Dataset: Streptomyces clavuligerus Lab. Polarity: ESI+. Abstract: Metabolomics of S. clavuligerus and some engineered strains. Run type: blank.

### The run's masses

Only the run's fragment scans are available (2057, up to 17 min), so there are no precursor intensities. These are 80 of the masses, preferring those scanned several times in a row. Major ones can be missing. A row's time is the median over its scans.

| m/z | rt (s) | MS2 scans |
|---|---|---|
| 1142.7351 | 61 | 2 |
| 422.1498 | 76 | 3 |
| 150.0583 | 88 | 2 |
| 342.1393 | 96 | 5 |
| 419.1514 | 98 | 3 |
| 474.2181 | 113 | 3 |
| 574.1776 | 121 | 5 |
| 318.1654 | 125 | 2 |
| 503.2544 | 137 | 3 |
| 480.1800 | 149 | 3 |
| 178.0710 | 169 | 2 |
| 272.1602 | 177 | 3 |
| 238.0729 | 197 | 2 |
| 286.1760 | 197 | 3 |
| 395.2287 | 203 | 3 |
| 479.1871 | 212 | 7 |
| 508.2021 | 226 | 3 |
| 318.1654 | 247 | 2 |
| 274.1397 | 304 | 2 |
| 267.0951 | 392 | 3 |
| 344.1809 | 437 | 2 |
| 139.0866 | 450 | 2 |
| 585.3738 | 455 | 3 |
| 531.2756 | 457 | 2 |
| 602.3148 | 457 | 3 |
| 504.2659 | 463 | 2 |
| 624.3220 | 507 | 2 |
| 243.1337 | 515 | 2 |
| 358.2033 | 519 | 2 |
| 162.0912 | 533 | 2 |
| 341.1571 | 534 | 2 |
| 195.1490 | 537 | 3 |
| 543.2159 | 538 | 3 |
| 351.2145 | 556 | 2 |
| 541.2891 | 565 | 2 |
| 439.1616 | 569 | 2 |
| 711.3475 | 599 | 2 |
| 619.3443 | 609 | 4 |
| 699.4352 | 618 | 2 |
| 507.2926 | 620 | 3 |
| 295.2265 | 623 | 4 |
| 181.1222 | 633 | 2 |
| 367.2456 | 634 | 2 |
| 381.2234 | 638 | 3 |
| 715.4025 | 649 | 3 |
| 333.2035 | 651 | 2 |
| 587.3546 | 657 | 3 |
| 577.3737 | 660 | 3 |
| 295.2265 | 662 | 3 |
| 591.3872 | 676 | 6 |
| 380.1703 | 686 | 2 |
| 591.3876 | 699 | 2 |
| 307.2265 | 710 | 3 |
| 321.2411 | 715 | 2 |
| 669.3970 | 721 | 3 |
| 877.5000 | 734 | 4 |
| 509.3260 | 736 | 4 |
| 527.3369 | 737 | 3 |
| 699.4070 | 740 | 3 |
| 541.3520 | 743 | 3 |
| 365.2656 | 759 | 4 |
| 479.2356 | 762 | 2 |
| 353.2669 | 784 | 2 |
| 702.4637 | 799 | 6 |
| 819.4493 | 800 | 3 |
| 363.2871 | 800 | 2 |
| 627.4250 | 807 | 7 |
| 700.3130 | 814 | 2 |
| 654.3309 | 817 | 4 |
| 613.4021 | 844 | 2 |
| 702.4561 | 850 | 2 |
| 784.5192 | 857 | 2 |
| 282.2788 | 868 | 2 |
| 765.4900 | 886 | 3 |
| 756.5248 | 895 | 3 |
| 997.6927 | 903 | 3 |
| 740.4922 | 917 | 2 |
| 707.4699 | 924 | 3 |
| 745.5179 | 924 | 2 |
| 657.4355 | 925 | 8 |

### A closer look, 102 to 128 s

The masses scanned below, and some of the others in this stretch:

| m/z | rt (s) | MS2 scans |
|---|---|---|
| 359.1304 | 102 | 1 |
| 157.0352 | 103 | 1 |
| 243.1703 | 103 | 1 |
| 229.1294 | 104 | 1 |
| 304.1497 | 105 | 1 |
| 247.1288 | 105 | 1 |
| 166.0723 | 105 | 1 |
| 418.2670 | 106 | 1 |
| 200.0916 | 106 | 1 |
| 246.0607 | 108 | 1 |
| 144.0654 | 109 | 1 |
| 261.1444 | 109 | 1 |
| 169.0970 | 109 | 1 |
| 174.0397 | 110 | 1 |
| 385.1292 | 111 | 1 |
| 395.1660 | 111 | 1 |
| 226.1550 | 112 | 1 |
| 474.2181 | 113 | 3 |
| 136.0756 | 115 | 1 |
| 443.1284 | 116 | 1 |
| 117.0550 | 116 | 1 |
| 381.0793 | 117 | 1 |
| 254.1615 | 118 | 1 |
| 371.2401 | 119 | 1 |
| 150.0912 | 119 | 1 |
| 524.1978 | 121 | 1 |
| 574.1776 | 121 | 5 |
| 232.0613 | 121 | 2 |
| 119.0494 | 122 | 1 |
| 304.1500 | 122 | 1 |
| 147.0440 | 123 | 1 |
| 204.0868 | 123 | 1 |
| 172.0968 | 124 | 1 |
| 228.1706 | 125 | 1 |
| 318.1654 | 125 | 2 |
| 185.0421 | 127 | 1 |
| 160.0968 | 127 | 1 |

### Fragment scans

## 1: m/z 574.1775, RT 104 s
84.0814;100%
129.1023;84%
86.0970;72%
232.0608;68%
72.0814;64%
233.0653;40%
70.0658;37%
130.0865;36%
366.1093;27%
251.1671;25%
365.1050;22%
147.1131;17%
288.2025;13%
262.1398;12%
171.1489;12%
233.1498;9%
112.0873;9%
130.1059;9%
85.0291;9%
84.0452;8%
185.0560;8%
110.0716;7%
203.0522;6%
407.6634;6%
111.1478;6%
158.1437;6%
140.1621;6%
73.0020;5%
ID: Fragments with one fitting formula: 147.1131 C6H15N2O2+, 130.0865 C6H12NO2+, 129.1023 C6H13N2O+, 112.0873 C5H10N3+, 110.0716 C5H8N3+, 86.0970 C5H12N+, 85.0291 C4H5O2+, 84.0814 C5H10N+, 72.0814 C4H10N+, 70.0658 C4H8N+. No formula scored well. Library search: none.

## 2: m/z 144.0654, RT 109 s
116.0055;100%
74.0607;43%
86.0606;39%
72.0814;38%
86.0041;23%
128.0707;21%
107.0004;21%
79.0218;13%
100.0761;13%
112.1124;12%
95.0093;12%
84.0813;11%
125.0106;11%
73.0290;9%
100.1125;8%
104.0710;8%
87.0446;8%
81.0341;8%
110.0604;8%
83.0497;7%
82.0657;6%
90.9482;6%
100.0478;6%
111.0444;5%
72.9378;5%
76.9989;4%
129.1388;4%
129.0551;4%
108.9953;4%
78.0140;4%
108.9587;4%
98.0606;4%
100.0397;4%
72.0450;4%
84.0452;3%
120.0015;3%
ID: Composition C6H10NO3+; not identified further. Much of the strong signal is not assigned to this ion.

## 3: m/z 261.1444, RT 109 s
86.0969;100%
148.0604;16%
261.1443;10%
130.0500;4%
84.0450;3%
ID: Composition C11H21N2O5+; not identified further. Estimated probability 1.00.
Assigned peaks: 261.1443 precursor | 148.0604 C5H10NO4+ (loss of C6H11NO) | 86.0969 C5H12N+ (loss of C6H9NO5)

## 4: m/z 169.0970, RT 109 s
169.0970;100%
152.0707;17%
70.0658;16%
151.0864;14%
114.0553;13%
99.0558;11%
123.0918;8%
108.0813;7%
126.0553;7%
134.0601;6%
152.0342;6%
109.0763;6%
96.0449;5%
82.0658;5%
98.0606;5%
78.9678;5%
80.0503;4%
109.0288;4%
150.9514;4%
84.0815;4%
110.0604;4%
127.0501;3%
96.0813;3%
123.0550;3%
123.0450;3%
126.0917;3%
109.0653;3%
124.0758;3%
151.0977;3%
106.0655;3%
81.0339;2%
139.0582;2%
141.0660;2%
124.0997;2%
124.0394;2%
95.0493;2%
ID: C8H13N2O2+; most likely C8H12N2O2 as [M+H]+. No structure assigned. Estimated probability 0.84.
Assigned peaks: 169.0970 precursor | 152.0707 C8H10NO2+ (loss of NH3) | 151.0864 C8H11N2O+ (loss of H2O) | 141.0660 C6H9N2O2+ (loss of C2H4) | 134.0601 C8H8NO+ (loss of H2O + NH3) | 127.0501 C5H7N2O2+ (loss of C3H6) | 126.0917 C7H12NO+ (loss of HNCO) | 126.0553 C6H8NO2+ (loss of C2H5N) | 124.0758 C7H10NO+ (loss of CH3NO) | 124.0394 C6H6NO2+ (loss of C2H7N) | 123.0918 C7H11N2+ (loss of CH2O2) | 123.0550 C6H7N2O+ (loss of C2H6O) | 123.0450 C7H7O2+ (loss of CH6N2) | 114.0553 C5H8NO2+ (loss of C3H5N) | 110.0604 C6H8NO+ (loss of C2H5NO) | 109.0763 C6H9N2+ (loss of C2H4O2) | 109.0653 C7H9O+ (loss of CH4N2O) | 109.0288 C6H5O2+ (loss of C2H8N2) | 108.0813 C7H10N+ (loss of CH3NO2) | 106.0655 C7H8N+ (loss of CH5NO2) | 99.0558 C4H7N2O+ (loss of C4H6O) | 98.0606 C5H8NO+ (loss of C3H5NO) | 96.0813 C6H10N+ (loss of C2H3NO2) | 96.0449 C5H6NO+ (loss of C3H7NO) | 95.0493 C6H7O+ (loss of C2H6N2O) | 84.0815 C5H10N+ (loss of C3H3NO2) | 82.0658 C5H8N+ (loss of C3H5NO2) | 81.0339 C5H5O+ (loss of C3H8N2O) | 80.0503 C5H6N+ (loss of C3H7NO2) | 70.0658 C4H8N+ (loss of C4H5NO2)

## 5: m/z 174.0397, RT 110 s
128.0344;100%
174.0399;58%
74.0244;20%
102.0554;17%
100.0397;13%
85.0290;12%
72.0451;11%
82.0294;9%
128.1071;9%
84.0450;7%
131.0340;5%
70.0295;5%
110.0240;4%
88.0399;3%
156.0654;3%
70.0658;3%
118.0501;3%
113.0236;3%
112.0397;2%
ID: Composition C6H8NO5+; not identified further. Estimated probability 0.97.
Assigned peaks: 174.0399 precursor | 131.0340 C5H7O4+ (loss of HNCO) | 128.0344 C5H6NO3+ (loss of CH2O2) | 110.0240 C5H4NO2+ (loss of CH2O2 + H2O) | 102.0554 C4H8NO2+ (loss of C2O3) | 100.0397 C4H6NO2+ (loss of C2H2O3) | 85.0290 C4H5O2+ (loss of C2H3NO3) | 84.0450 C4H6NO+ (loss of C2H2O4) | 82.0294 C4H4NO+ (loss of C2H4O4) | 74.0244 C2H4NO2+ (loss of C4H4O3) | 72.0451 C3H6NO+ (loss of C3H2O4) | 70.0295 C3H4NO+ (loss of C3H4O4)

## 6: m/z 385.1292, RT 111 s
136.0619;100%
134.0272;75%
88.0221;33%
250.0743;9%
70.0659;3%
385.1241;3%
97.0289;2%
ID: Putatively S-adenosylhomocysteine (C14H20N6O5S, [M+H]+): OC(=O)C(N)CCSCC1OC(n2cnc3c(N)ncnc32)C(O)C1O.
Assigned peaks: 250.0743 C9H16NO5S+ (loss of C5H5N5) | 136.0619 C5H6N5+ protonated adenine | 134.0272 C4H8NO2S+ | 97.0289 C5H5O2+ | 88.0221 C3H6NS+

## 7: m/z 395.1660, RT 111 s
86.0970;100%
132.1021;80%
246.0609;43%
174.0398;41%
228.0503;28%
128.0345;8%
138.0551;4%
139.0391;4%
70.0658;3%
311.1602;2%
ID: Best ion formula, uncertain: C15H27N2O10+. Estimated probability 0.57.
Assigned peaks: 246.0609 C9H12NO7+ (loss of C6H15NO3) | 174.0398 C6H8NO5+ | 132.1021 C6H14NO2+ | 128.0345 C5H6NO3+ | 86.0970 C5H12N+

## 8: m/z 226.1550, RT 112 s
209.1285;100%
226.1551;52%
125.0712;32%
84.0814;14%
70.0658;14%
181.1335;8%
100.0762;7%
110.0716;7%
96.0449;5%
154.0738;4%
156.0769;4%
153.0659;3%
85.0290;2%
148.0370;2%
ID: C11H20N3O2+; most likely C11H19N3O2 as [M+H]+. No structure assigned. Estimated probability 0.81. Likely class: Carboxylic acids and derivatives.
Assigned peaks: 226.1551 precursor | 209.1285 C11H17N2O2+ (loss of NH3) | 181.1335 C10H17N2O+ (loss of CH3NO) | 125.0712 C6H9N2O+ (loss of C5H11NO) | 110.0716 C5H8N3+ (loss of C6H12O2) | 100.0762 C5H10NO+ (loss of C6H10N2O) | 96.0449 C5H6NO+ (loss of C6H14N2O) | 84.0814 C5H10N+ (loss of C6H10N2O2) | 70.0658 C4H8N+ (loss of C7H12N2O2)

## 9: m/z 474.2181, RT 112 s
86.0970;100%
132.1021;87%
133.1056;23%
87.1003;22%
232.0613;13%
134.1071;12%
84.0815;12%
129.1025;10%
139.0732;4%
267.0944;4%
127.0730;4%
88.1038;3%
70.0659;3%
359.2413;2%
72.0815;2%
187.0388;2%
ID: Fragments with one fitting formula: 132.1021 C6H14NO2+, 129.1025 C6H13N2O+, 86.0970 C5H12N+, 84.0815 C5H10N+. No formula scored well. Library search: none.

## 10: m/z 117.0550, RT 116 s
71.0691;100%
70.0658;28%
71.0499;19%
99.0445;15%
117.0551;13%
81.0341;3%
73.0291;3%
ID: Losses from the precursor: H2O to 99.0445, CH2O2 to 71.0499. Fragments with one fitting formula: 99.0445 C5H7O2+, 71.0499 C4H7O+. No formula scored well. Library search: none.

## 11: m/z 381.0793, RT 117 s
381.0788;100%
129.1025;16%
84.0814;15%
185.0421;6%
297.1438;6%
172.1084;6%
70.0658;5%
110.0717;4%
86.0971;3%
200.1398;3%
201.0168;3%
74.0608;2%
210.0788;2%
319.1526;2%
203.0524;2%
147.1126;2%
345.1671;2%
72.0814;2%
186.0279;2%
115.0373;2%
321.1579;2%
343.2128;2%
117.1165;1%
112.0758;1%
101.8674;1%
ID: Losses from the precursor: C6H12O6 to 201.0168. Fragments with one fitting formula: 172.1084 C7H14N3O2+, 147.1126 C6H15N2O2+, 129.1025 C6H13N2O+, 112.0758 C6H10NO+, 110.0717 C5H8N3+, 86.0971 C5H12N+, 84.0814 C5H10N+, 74.0608 C3H8NO+, 72.0814 C4H10N+, 70.0658 C4H8N+. No formula scored well. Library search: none.

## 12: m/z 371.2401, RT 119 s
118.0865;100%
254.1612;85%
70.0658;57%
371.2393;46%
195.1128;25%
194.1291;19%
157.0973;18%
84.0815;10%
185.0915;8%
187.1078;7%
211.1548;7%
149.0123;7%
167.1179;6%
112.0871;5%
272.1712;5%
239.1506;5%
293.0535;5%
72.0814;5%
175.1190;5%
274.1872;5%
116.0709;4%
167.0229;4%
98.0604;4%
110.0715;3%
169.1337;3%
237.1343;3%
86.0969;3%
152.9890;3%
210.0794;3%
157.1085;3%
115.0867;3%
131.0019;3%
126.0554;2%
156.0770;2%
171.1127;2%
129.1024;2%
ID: Tentatively Arg-Val-Pro, CC(C)C(NC(=O)C(N)CCCN=C(N)N)C(=O)N1CCCC1C(=O)O or a related isomer (C16H30N6O4, [M+H]+). Estimated probability 0.61. Likely class: Carboxylic acids and derivatives. A better scan would help confirm this.
Assigned peaks: 371.2393 precursor | 274.1872 C11H24N5O3+ (loss of C5H7NO) | 272.1712 C11H22N5O3+ (loss of C5H9NO) | 254.1612 C11H20N5O2+ (loss of C5H11NO2) | 239.1506 C11H19N4O2+ (loss of C5H12N2O2) | 211.1548 C10H19N4O+ (loss of C6H12N2O3) | 195.1128 C10H15N2O2+ (loss of C6H16N4O2) | 194.1291 C10H16N3O+ (loss of C6H15N3O3) | 187.1078 C8H15N2O3+ (loss of C8H16N4O) | 185.0915 C8H13N2O3+ (loss of C8H18N4O) | 175.1190 C6H15N4O2+ (loss of C10H16N2O2) | 167.1179 C9H15N2O+ | 157.0973 C7H13N2O2+ | 118.0865 C5H12NO2+ | 116.0709 C5H10NO2+ | 112.0871 C5H10N3+ | 84.0815 C5H10N+ | 72.0814 C4H10N+ | 70.0658 C4H8N+

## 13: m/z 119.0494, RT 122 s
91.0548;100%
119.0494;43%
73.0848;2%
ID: Tentatively Phenylacetic acid, O=C(O)Cc1ccccc1 or a related isomer (C8H8O2, [M+H-H2O]+). Estimated probability 0.52.
Assigned peaks: 119.0494 precursor | 91.0548 C7H7+ (loss of CO)
Candidates for C8H8O2 [M+H-H2O]+, with the chance of each: Phenylacetic acid, O=C(O)Cc1ccccc1 (0.27) | none of these (0.73)

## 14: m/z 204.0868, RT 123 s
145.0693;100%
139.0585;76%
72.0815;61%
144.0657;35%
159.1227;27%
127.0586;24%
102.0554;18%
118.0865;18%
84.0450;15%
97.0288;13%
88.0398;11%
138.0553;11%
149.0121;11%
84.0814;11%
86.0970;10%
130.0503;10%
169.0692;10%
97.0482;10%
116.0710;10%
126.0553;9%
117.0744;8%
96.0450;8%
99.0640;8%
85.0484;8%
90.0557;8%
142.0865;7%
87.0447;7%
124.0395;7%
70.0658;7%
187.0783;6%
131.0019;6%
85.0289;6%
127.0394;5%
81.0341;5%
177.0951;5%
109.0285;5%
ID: C8H14NO5+; most likely C8H13NO5 as [M+H]+. No structure assigned.

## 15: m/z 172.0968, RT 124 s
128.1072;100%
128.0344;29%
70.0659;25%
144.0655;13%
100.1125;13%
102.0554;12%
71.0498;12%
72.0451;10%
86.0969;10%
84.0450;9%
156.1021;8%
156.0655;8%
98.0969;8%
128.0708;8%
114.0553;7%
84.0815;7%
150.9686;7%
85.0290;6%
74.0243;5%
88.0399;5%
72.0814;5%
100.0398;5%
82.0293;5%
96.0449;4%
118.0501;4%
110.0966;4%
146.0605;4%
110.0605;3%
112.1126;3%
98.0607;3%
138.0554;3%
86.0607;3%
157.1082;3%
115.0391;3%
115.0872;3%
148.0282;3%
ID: C8H14NO3+; most likely C8H13NO3 as [M+H]+. No structure assigned. Estimated probability 0.84.
Assigned peaks: 156.0655 C7H10NO3+ (loss of CH4) | 144.0655 C6H10NO3+ (loss of C2H4) | 128.1072 C7H14NO+ (loss of CO2) | 128.0708 C6H10NO2+ (loss of C2H4O) | 128.0344 C5H6NO3+ (loss of C3H8) | 118.0501 C4H8NO3+ (loss of C4H6) | 114.0553 C5H8NO2+ (loss of C3H6O) | 102.0554 C4H8NO2+ (loss of C4H6O) | 100.1125 C6H14N+ (loss of C2O3) | 100.0398 C4H6NO2+ (loss of C4H8O) | 98.0969 C6H12N+ (loss of C2H2O3) | 96.0449 C5H6NO+ (loss of C3H8O2) | 88.0399 C3H6NO2+ (loss of C5H8O) | 86.0969 C5H12N+ (loss of C3H2O3) | 85.0290 C4H5O2+ (loss of C4H9NO) | 84.0815 C5H10N+ (loss of C3H4O3) | 84.0450 C4H6NO+ (loss of C4H8O2) | 82.0293 C4H4NO+ (loss of C4H10O2) | 74.0243 C2H4NO2+ (loss of C6H10O) | 72.0814 C4H10N+ (loss of C4H4O3) | 72.0451 C3H6NO+ (loss of C5H8O2) | 71.0498 C4H7O+ (loss of C4H7NO2) | 70.0659 C4H8N+ (loss of C4H6O3)

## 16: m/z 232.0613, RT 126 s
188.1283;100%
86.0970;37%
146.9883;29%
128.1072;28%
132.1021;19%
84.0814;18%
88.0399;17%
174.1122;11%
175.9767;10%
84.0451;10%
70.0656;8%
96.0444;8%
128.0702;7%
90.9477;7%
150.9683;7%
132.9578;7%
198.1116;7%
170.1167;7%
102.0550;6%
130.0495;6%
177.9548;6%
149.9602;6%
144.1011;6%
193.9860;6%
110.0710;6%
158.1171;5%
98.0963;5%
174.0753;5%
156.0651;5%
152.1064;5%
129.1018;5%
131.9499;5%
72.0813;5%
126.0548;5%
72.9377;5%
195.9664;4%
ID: Best ion formula, uncertain: C7H15NNaO4S+. Estimated probability 0.44.
Assigned peaks: 156.0651 C7H10NO3+ | 132.9578 CH2NaO4S+ (loss of C6H13N) | 132.1021 C6H14NO2+ (loss of CHNaO2S) | 130.0495 C5H8NO3+ | 128.1072 C7H14NO+ (loss of HNaO3S) | 128.0702 C6H10NO2+ | 126.0548 C6H8NO2+ | 102.0550 C4H8NO2+ (loss of C3H7NaO2S) | 98.0963 C6H12N+ (loss of CH3NaO4S) | 96.0444 C5H6NO+ | 88.0399 C3H6NO2+ (loss of C4H9NaO2S) | 86.0970 C5H12N+ (loss of C2H3NaO4S) | 84.0814 C5H10N+ (loss of C2H5NaO4S) | 84.0451 C4H6NO+ | 72.0813 C4H10N+ (loss of C3H5NaO4S) | 70.0656 C4H8N+ (loss of C3H7NaO4S)

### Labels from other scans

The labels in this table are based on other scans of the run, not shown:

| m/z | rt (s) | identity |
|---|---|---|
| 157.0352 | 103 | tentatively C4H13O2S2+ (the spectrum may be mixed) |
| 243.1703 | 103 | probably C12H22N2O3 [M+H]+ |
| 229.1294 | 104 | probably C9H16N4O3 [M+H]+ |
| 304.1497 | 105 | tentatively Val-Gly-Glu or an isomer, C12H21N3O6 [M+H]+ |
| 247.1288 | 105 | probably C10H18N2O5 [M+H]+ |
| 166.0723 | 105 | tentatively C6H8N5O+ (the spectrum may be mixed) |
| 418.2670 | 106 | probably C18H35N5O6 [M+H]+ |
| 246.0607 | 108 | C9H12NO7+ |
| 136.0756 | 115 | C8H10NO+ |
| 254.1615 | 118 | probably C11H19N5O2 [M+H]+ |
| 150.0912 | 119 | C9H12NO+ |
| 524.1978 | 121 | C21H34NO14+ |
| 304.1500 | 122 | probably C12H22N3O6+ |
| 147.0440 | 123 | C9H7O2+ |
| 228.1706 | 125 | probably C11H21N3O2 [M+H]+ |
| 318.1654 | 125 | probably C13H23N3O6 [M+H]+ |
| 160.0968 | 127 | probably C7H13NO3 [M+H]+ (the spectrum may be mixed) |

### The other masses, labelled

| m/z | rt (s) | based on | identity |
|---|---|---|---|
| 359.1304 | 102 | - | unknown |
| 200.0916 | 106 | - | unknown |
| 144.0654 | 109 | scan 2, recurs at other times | probably C6H10NO3+ (the spectrum may be mixed) (perhaps background, or a peak's tail) |
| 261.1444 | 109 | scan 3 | C11H21N2O5+ |
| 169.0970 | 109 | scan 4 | probably C8H12N2O2 [M+H]+ |
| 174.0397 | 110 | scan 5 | C6H8NO5+ |
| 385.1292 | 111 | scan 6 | putatively S-adenosylhomocysteine, C14H20N6O5S [M+H]+ |
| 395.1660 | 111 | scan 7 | tentatively C15H27N2O10+ |
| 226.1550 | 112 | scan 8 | probably C11H19N3O2 [M+H]+ |
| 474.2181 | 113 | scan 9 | unknown |
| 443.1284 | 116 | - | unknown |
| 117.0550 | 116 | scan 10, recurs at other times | unknown (perhaps background, or a peak's tail) |
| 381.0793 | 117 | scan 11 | unknown |
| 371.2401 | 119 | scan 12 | tentatively Arg-Val-Pro or an isomer, C16H30N6O4 [M+H]+ |
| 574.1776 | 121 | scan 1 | unknown |
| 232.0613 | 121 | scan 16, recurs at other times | tentatively C7H15NNaO4S+ (perhaps background, or a peak's tail) |
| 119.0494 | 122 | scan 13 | tentatively Phenylacetic acid or an isomer, C8H8O2 [M+H-H2O]+ |
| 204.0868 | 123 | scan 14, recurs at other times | probably C8H13NO5 [M+H]+ (perhaps background, or a peak's tail) |
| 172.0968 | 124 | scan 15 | probably C8H13NO3 [M+H]+ |
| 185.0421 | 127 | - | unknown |